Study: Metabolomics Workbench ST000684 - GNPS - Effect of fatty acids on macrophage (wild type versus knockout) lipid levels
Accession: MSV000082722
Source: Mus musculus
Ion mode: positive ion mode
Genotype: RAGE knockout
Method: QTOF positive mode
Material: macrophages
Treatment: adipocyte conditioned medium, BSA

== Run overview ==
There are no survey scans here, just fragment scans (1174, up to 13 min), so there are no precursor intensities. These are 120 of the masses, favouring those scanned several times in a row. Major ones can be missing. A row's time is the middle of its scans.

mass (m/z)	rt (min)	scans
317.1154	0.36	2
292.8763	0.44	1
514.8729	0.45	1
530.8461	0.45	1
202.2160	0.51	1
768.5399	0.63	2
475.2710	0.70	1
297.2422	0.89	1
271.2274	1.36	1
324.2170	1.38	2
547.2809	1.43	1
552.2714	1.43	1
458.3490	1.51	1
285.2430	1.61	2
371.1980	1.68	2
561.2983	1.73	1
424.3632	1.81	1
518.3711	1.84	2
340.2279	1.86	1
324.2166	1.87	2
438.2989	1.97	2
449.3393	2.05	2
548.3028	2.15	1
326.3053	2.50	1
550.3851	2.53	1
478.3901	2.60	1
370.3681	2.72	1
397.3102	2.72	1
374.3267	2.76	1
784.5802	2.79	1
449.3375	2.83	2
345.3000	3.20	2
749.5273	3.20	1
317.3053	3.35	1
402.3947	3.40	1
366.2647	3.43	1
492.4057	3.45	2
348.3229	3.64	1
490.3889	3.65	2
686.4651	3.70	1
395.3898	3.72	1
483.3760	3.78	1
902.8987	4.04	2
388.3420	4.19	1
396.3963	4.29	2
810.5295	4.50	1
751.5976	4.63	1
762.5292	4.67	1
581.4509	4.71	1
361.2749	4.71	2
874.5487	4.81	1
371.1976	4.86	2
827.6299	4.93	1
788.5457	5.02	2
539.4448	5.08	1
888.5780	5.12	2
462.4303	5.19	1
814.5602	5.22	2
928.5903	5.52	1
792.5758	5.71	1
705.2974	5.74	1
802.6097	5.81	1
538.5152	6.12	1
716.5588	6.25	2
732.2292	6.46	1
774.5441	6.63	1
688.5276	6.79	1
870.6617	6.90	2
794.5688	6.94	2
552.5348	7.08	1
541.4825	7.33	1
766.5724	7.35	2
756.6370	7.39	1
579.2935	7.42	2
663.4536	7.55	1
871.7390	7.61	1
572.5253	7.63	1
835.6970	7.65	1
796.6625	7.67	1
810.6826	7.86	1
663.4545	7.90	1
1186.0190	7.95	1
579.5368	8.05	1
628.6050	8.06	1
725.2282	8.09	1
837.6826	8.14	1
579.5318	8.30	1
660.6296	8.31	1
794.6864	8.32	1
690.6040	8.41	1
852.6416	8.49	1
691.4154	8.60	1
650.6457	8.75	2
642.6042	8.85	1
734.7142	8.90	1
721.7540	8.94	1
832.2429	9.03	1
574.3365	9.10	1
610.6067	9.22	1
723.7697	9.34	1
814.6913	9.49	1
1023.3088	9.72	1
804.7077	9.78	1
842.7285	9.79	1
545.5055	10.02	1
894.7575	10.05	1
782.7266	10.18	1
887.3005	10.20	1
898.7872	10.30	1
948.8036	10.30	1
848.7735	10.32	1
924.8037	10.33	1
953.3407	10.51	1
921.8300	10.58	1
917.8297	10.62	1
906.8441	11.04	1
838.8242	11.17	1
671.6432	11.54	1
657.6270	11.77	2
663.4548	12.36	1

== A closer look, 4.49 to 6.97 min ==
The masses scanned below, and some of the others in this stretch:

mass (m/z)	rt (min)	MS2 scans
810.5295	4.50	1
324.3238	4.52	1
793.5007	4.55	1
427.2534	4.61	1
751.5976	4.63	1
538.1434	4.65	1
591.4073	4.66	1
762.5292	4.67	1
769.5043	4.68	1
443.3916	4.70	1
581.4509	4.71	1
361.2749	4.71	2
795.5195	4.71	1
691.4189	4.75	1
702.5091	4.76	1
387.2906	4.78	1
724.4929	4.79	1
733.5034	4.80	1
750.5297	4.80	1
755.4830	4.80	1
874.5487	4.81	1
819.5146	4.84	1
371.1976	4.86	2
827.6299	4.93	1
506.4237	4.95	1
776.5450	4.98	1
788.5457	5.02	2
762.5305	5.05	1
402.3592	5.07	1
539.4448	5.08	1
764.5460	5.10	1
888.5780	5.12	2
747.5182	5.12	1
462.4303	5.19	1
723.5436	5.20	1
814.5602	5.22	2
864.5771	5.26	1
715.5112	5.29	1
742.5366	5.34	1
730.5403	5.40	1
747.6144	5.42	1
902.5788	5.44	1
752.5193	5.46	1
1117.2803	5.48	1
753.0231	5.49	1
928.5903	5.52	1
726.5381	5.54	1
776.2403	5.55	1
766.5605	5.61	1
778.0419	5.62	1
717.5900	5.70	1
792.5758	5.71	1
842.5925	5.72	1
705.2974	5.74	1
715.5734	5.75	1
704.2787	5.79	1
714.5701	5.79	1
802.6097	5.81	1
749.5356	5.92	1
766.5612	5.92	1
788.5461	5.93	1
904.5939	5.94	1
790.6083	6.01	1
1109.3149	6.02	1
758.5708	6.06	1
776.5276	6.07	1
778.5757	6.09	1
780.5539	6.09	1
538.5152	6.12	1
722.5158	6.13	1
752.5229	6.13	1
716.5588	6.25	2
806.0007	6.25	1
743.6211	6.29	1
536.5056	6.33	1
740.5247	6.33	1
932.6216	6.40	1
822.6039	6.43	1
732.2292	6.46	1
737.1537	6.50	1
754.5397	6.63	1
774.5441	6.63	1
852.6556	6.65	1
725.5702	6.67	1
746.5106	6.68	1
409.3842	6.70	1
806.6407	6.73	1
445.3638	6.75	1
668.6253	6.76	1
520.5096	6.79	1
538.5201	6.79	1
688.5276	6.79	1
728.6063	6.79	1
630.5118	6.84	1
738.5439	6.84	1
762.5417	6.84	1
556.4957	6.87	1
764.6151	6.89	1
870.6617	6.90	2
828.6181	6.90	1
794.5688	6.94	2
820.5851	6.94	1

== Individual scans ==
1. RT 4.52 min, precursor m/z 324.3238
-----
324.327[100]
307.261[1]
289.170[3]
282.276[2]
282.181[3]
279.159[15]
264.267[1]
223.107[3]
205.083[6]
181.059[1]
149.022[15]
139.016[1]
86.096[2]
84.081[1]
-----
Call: Precursor loses C3H6 to 282.276. By mass alone: 86.096 C5H12N+, 84.081 C5H10N+.

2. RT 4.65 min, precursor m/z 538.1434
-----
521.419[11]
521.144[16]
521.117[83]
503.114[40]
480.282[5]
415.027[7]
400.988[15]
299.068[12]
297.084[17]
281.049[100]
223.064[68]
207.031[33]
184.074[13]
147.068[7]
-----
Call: Likely siloxane background ion.

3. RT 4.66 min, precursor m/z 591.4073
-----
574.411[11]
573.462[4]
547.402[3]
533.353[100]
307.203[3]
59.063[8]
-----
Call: Ranked ion formulas (unconfirmed): C39H51N4O+, score 0.08.

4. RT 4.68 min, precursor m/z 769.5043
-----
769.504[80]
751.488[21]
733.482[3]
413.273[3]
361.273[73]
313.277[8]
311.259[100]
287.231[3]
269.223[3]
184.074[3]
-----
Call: Likely formula C42H73O10P ([M+H]+, ion C42H74O10P+). Class: Glycerophospholipids.
Peaks: 769.504 = C42H74O10P+ precursor; 751.488 = C42H72O9P+ (H2O lost); 361.273 = C23H37O3+; 311.259 = C19H35O3+

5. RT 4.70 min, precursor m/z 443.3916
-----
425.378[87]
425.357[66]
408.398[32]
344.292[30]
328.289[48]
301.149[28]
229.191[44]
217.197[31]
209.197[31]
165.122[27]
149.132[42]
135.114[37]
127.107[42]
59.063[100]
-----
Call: Composition C30H51O2+; not identified further. A better scan would help confirm this.

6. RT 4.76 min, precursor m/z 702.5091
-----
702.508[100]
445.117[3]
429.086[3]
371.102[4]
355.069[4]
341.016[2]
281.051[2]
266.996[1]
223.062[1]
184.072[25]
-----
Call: PC 30:2, C38H72NO8P, [M+H]+; phosphatidylcholine by its class-specific fragments.
Peaks: 702.508 = C38H73NO8P+ precursor; 184.072 = C5H15NO4P+

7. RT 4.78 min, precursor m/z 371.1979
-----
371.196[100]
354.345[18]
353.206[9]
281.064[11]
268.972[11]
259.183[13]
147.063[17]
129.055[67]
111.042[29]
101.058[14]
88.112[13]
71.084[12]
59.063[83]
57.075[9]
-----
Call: By mass alone: 129.055 C6H9O3+, 88.112 C5H14N+.

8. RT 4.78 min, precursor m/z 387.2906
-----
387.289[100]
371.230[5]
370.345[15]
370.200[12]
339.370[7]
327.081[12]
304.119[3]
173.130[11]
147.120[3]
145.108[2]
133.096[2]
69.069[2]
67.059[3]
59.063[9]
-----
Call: By mass alone: 145.108 C5H13N4O+, 133.096 C5H13N2O2+, 69.069 C5H9+.

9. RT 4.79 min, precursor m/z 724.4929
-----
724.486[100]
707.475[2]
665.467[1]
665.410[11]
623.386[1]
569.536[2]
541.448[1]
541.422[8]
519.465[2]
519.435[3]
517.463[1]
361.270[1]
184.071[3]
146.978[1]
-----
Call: Appears at about the same time as scan 6, and the two masses fit one molecule, C38H72NO8P, as [M+H]+ there and [M+Na]+ here. So this ion is probably C38H72NNaO8P+.
Peaks: 724.486 = C38H72NNaO8P+ precursor; 517.463 = C34H61O3+; 361.270 = C21H38NaO3+

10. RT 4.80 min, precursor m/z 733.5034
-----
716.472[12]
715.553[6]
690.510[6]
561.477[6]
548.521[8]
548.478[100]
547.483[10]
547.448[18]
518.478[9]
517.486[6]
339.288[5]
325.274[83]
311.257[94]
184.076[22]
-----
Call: Likely formula C39H73O10P ([M+H]+, ion C39H74O10P+). Class: Glycerophospholipids.
Peaks: 548.478 = C35H64O4+•; 547.483 = C32H68O4P+ (C7H6O6 lost); 339.288 = C21H39O3+; 325.274 = C20H37O3+; 311.257 = C19H35O3+

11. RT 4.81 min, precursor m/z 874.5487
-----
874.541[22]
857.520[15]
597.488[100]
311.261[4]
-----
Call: Likely formula C45H77O13P ([M+NH4]+, ion C45H81NO13P+). Class: Glycerophospholipids.
Peaks: 874.541 = C45H81NO13P+ precursor; 857.520 = C45H78O13P+ (NH3 lost)

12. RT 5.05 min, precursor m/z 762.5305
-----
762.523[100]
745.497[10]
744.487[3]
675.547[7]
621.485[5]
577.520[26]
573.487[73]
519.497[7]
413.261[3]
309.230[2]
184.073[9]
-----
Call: Likely formula C40H73O10P ([M+NH4]+, ion C40H77NO10P+). Class: Glycerophospholipids.
Peaks: 762.523 = C40H77NO10P+ precursor; 745.497 = C40H74O10P+ (NH3 lost); 621.485 = C34H70O7P+ (C6H7NO3 lost); 577.520 = C37H69O4+ (C3H8NO6P lost); 573.487 = C37H65O4+; 184.073 = C5H15NO4P+

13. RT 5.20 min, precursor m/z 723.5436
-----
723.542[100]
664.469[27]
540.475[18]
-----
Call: Likely formula C39H77N2O6P ([M+Na]+, ion C39H77N2NaO6P+). Class: Sphingolipids.
Peaks: 723.542 = C39H77N2NaO6P+ precursor; 664.469 = C36H68NNaO6P+ (C3H9N lost)

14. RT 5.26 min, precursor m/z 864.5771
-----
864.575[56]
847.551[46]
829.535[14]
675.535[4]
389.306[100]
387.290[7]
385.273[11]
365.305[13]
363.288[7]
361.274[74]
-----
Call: Best ion formula, uncertain: C48H83NO10P+.
Peaks: 864.575 = C48H83NO10P+ precursor; 847.551 = C48H80O10P+ (NH3 lost); 829.535 = C48H78O9P+ (H2O + NH3 lost); 389.306 = C25H41O3+; 387.290 = C25H39O3+; 365.305 = C23H41O3+; 363.288 = C23H39O3+; 361.274 = C23H37O3+

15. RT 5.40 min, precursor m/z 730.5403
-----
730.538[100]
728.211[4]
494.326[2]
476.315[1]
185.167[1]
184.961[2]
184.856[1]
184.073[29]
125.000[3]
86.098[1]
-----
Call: phosphatidylcholine; PC 32:2; C40H76NO8P; [M+H]+.
Peaks: 730.538 = C40H77NO8P+ precursor; 494.326 = C24H49NO7P+; 476.315 = C24H47NO6P+; 184.073 = C5H15NO4P+; 125.000 = C2H6O4P+

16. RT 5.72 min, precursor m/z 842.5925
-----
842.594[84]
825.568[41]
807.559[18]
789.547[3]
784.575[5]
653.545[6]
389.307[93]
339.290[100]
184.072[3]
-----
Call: Composition C46H85NO10P+; not identified further. Class: Glycerophospholipids.
Peaks: 842.594 = C46H85NO10P+ precursor; 825.568 = C46H82O10P+ (NH3 lost); 339.290 = C21H39O3+

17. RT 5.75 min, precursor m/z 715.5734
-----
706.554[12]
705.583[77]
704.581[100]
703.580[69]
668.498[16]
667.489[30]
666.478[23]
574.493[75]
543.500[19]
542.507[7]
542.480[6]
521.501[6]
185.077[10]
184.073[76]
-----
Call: [M+H]+ of SM 35:2;O2, C40H79N2O6P (rule-based lipid annotation). Only the total of carbons and double bonds is known.
Peaks: 574.493 = C33H69NO4P+ (C7H11NO2 lost); 521.501 = C33H65N2O2+ (C7H15O4P lost); 184.073 = C5H15NO4P+

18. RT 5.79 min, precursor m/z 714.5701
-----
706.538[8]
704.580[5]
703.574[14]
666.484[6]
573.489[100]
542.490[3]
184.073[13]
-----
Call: Ranked ion formulas (unconfirmed): C44H76NO6+, score 0.09.

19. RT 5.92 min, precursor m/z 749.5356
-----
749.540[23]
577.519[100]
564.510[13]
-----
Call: Likely formula C40H77O10P ([M+H]+, ion C40H78O10P+). Class: Glycerophospholipids.
Peaks: 749.540 = C40H78O10P+ precursor; 577.519 = C37H69O4+ (C3H9O6P lost)

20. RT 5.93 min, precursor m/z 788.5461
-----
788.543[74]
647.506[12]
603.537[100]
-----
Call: [M+H]+ of PS 36:2, C42H78NO10P (rule-based lipid annotation).
Peaks: 788.543 = C42H79NO10P+ precursor; 603.537 = C39H71O4+ (C3H8NO6P lost)

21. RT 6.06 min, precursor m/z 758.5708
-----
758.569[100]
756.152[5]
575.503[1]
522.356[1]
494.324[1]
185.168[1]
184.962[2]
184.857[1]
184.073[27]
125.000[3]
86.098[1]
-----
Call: phosphatidylcholine; PC 34:2; C42H80NO8P; [M+H]+.
Peaks: 758.569 = C42H81NO8P+ precursor; 522.356 = C26H53NO7P+; 494.324 = C24H49NO7P+; 184.073 = C5H15NO4P+; 125.000 = C2H6O4P+

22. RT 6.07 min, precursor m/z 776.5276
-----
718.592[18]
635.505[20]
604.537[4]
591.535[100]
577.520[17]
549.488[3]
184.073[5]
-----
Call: Composition C44H75NO8P+; not identified further. Class: Glycerophospholipids.
Peaks: 635.505 = C42H67O4+ (C2H8NO4P lost); 591.535 = C38H71O4+ (C6H4NO4P lost); 577.520 = C37H69O4+ (C7H6NO4P lost); 184.073 = C5H15NO4P+

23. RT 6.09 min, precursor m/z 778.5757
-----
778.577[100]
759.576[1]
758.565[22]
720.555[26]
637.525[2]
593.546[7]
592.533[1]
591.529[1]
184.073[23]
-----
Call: Formula only (level 4): ion C45H81NO7P+; adduct uncertain.
Peaks: 778.577 = C45H81NO7P+ precursor; 184.073 = C5H15NO4P+

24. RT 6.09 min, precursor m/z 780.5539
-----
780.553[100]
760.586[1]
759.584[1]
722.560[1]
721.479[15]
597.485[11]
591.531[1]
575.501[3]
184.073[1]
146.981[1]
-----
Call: Appears at about the same time as scan 21, and together they fit one molecule, C42H80NO8P, as [M+H]+ there and [M+Na]+ here. Likely the lipid PC 34:2 (C42H80NO8P, [M+Na]+). Another ion of the same compound would help confirm this.
Peaks: 780.553 = C42H80NNaO8P+ precursor; 721.479 = C39H71NaO8P+ (C3H9N lost); 146.981 = C2H5NaO4P+

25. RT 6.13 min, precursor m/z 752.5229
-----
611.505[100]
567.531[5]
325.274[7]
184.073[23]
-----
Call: Composition C42H75NO8P+; not identified further. Class: Glycerophospholipids.
Peaks: 611.505 = C40H67O4+ (C2H8NO4P lost); 325.274 = C20H37O3+; 184.073 = C5H15NO4P+

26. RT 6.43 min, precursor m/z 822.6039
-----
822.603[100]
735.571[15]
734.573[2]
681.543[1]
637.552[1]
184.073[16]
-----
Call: Composition C47H85NO8P+; not identified further. Class: Glycerophospholipids.
Peaks: 822.603 = C47H85NO8P+ precursor; 735.571 = C44H80O6P+ (C3H5NO2 lost); 184.073 = C5H15NO4P+

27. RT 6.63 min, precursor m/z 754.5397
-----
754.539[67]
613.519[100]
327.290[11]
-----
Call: Composition C42H77NO8P+; not identified further. Class: Glycerophospholipids.
Peaks: 754.539 = C42H77NO8P+ precursor; 613.519 = C40H69O4+ (C2H8NO4P lost); 327.290 = C20H39O3+

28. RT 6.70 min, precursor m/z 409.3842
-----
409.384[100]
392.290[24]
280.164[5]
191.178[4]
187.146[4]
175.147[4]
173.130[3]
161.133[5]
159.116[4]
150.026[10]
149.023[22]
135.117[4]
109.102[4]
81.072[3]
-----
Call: By mass alone: 161.133 C12H17+, 135.117 C10H15+.

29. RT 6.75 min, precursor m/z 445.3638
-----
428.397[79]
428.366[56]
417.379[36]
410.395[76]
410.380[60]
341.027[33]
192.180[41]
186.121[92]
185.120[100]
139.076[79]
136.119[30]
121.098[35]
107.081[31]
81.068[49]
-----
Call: By mass alone: 139.076 C8H11O2+.

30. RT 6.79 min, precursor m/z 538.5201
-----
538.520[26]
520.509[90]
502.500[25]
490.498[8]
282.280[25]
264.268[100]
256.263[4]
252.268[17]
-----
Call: The fragments point to ceramide: Cer 18:1;O2/16:0, C34H67NO3, [M+H]+.
Peaks: 538.520 = C34H68NO3+ precursor; 520.509 = C34H66NO2+ (H2O lost); 502.500 = C34H64NO+ (2 H2O lost); 490.498 = C33H64NO+ (CH4O2 lost); 282.280 = C18H36NO+; 264.268 = C18H34N+; 256.263 = C16H34NO+; 252.268 = C17H34N+

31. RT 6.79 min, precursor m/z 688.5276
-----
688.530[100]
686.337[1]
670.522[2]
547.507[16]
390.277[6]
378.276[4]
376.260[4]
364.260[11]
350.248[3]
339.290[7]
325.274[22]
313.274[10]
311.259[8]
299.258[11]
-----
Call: Likely formula C38H74NO7P ([M+H]+, ion C38H75NO7P+). Class: Glycerophospholipids.
Peaks: 688.530 = C38H75NO7P+ precursor; 547.507 = C36H67O3+ (C2H8NO4P lost); 390.277 = C20H41NO4P+; 378.276 = C19H41NO4P+; 376.260 = C19H39NO4P+; 364.260 = C18H39NO4P+; 350.248 = C24H32NO+; 339.290 = C21H39O3+; 325.274 = C20H37O3+; 313.274 = C19H37O3+; 311.259 = C19H35O3+; 299.258 = C18H35O3+

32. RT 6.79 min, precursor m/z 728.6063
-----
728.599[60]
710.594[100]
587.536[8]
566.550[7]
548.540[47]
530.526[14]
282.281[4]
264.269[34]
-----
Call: Fragments are those of a hexosylceramide. Mass fits HexCer 18:1;O2/18:0, C42H81NO8, as [M+H]+.
Peaks: 728.599 = C42H82NO8+ precursor; 710.594 = C42H80NO7+ (H2O lost); 566.550 = C36H72NO3+ (C6H10O5 lost); 548.540 = C36H70NO2+ (C6H12O6 lost); 282.281 = C18H36NO+; 264.269 = C18H34N+

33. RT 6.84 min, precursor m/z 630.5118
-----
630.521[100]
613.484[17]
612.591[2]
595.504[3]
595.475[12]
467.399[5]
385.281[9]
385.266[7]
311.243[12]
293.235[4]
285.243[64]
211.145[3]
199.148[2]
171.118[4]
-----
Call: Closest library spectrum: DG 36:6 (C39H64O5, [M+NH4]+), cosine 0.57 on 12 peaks; too weak to name it. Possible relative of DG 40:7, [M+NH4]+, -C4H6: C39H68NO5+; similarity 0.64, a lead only. Precursor loses NH3 to 613.484, H2O + NH3 to 595.475.

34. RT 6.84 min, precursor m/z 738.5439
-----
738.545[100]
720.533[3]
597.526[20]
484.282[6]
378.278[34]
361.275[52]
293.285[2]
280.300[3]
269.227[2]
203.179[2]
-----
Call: Likely formula C42H76NO7P ([M+H]+, ion C42H77NO7P+). Class: Glycerophospholipids.
Peaks: 738.545 = C42H77NO7P+ precursor; 720.533 = C42H75NO6P+ (H2O lost); 597.526 = C40H69O3+ (C2H8NO4P lost); 484.282 = C25H43NO6P+; 361.275 = C23H37O3+; 293.285 = C20H37O+; 280.300 = C19H38N+; 203.179 = C15H23+

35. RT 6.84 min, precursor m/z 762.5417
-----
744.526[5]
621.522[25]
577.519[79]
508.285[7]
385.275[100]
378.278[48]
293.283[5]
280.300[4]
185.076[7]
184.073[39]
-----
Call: Composition C44H77NO7P+; not identified further. Class: Glycerophospholipids.
Peaks: 577.519 = C37H69O4+ (C7H8NO3P lost); 385.275 = C25H37O3+; 293.283 = C20H37O+; 184.073 = C5H15NO4P+

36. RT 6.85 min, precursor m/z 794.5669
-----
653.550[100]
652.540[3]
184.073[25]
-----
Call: Composition C45H81NO8P+; not identified further. Class: Glycerophospholipids.
Peaks: 653.550 = C43H73O4+ (C2H8NO4P lost); 184.073 = C5H15NO4P+

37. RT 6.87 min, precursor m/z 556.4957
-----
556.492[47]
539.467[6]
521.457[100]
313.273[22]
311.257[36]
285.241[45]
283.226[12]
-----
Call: Fragments are those of a diacylglycerol. Mass fits DG 30:1, C33H62O5, as [M+NH4]+.
Peaks: 556.492 = C33H66NO5+ precursor; 539.467 = C33H63O5+ (NH3 lost); 521.457 = C33H61O4+ (H2O + NH3 lost); 313.273 = C19H37O3+; 311.257 = C19H35O3+; 285.241 = C17H33O3+; 283.226 = C17H31O3+

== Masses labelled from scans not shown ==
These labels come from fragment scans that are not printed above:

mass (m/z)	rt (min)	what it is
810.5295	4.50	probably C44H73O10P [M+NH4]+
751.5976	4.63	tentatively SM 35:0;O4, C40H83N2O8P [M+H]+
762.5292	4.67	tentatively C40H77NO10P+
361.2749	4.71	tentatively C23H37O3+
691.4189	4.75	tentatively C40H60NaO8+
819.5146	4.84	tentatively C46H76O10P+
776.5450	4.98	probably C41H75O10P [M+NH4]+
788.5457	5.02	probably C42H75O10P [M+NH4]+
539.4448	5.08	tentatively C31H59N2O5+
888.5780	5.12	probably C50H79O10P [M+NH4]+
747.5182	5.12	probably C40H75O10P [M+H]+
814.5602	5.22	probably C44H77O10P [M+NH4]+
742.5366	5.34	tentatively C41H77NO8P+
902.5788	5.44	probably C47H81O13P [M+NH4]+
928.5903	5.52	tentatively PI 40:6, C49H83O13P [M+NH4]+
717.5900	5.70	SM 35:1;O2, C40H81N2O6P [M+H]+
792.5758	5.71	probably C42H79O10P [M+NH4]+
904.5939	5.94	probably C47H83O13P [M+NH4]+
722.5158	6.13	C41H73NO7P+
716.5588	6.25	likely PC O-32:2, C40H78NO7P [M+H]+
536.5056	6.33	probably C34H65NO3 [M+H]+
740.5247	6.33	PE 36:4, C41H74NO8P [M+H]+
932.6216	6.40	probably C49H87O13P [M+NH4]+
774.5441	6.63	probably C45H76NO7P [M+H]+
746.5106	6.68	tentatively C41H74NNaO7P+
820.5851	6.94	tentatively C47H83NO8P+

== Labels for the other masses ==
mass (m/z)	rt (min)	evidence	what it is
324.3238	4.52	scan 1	unlabelled
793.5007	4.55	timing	probably [M+H]+ of the molecule that gives 810.5295 (C44H73O10P)
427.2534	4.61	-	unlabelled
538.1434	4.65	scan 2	probably a siloxane background ion
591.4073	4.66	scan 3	unlabelled
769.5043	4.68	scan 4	probably C42H73O10P [M+H]+
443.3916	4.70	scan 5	probably C30H51O2+
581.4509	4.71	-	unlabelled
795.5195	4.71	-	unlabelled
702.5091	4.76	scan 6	PC 30:2, C38H72NO8P [M+H]+
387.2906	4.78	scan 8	unlabelled
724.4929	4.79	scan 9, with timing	probably [M+Na]+ of the molecule that gives 702.5091 (PC 30:2)
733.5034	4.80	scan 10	probably C39H73O10P [M+H]+
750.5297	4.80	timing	probably [M+NH4]+ of the molecule that gives 733.5034 (C39H73O10P)
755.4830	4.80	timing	probably [M+Na]+ of the molecule that gives 733.5034 (C39H73O10P)
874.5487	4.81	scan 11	probably C45H77O13P [M+NH4]+
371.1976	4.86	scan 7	unlabelled
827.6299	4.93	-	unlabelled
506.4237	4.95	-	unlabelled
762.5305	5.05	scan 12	probably C40H73O10P [M+NH4]+
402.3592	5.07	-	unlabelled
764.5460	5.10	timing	probably [M+NH4]+ of the molecule that gives 747.5182 (C40H75O10P)
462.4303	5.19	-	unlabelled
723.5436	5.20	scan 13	probably C39H77N2O6P [M+Na]+
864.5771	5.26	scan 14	tentatively C48H83NO10P+
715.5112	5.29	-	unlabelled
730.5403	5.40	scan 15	PC 32:2, C40H76NO8P [M+H]+
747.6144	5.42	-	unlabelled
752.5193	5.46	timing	probably [M+Na]+ of the molecule that gives 730.5403 (PC 32:2)
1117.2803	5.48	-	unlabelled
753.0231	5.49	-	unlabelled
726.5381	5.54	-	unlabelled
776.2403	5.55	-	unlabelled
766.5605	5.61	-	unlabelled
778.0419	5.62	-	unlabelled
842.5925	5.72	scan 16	C46H85NO10P+
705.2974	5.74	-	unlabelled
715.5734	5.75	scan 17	SM 35:2;O2, C40H79N2O6P [M+H]+
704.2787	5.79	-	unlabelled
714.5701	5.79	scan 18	unlabelled
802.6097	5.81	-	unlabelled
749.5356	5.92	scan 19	probably C40H77O10P [M+H]+
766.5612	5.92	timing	probably [M+NH4]+ of the molecule that gives 749.5356 (C40H77O10P)
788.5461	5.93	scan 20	PS 36:2, C42H78NO10P [M+H]+
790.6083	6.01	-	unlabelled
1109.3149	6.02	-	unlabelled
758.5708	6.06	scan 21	PC 34:2, C42H80NO8P [M+H]+
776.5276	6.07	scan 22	C44H75NO8P+
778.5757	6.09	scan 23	C45H81NO7P+
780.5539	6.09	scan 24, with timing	probably [M+Na]+ of the molecule that gives 758.5708 (PC 34:2)
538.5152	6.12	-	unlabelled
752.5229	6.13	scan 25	C42H75NO8P+
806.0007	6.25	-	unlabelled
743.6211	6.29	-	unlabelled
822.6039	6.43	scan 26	C47H85NO8P+
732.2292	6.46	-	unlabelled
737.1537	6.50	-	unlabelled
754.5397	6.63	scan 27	C42H77NO8P+
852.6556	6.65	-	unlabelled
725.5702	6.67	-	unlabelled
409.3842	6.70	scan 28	unlabelled
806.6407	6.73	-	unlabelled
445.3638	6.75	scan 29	unlabelled
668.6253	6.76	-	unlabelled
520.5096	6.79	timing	probably [M+H-H2O]+ of the molecule that gives 538.5201 (Cer 18:1;O2/16:0)
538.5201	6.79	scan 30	Cer 18:1;O2/16:0, C34H67NO3 [M+H]+
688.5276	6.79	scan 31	probably C38H74NO7P [M+H]+
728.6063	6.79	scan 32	HexCer 18:1;O2/18:0, C42H81NO8 [M+H]+
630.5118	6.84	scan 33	unlabelled
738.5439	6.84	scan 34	probably C42H76NO7P [M+H]+
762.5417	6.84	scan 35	C44H77NO7P+
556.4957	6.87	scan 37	DG 30:1, C33H62O5 [M+NH4]+
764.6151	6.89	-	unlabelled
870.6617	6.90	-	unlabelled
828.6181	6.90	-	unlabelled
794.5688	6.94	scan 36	C45H81NO8P+

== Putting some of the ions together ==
- At 4.50 min, 2 masses probably come from one molecule, C44H73O10P: 810.5295 [M+NH4]+ and 793.5007 [M+H]+.
- At 4.76 min, 2 masses probably come from one molecule, PC 30:2 (C38H72NO8P): 702.5091 [M+H]+ and 724.4929 [M+Na]+.
- At 4.80 min, 3 masses probably come from one molecule, C39H73O10P: 733.5034 [M+H]+, 755.4830 [M+Na]+ and 750.5297 [M+NH4]+.
- At 5.12 min, 2 masses probably come from one molecule, C40H75O10P: 747.5182 [M+H]+ and 764.5460 [M+NH4]+.
- At 5.40 min, 2 masses probably come from one molecule, PC 32:2 (C40H76NO8P): 730.5403 [M+H]+ and 752.5193 [M+Na]+.
- At 5.92 min, 2 masses probably come from one molecule, C40H77O10P: 749.5356 [M+H]+ and 766.5612 [M+NH4]+.
- At 6.06 min, 2 masses probably come from one molecule, PC 34:2 (C42H80NO8P): 758.5708 [M+H]+ and 780.5539 [M+Na]+.
- At 6.79 min, 2 masses probably come from one molecule, Cer 18:1;O2/16:0 (C34H67NO3): 538.5201 [M+H]+ and 520.5096 [M+H-H2O]+.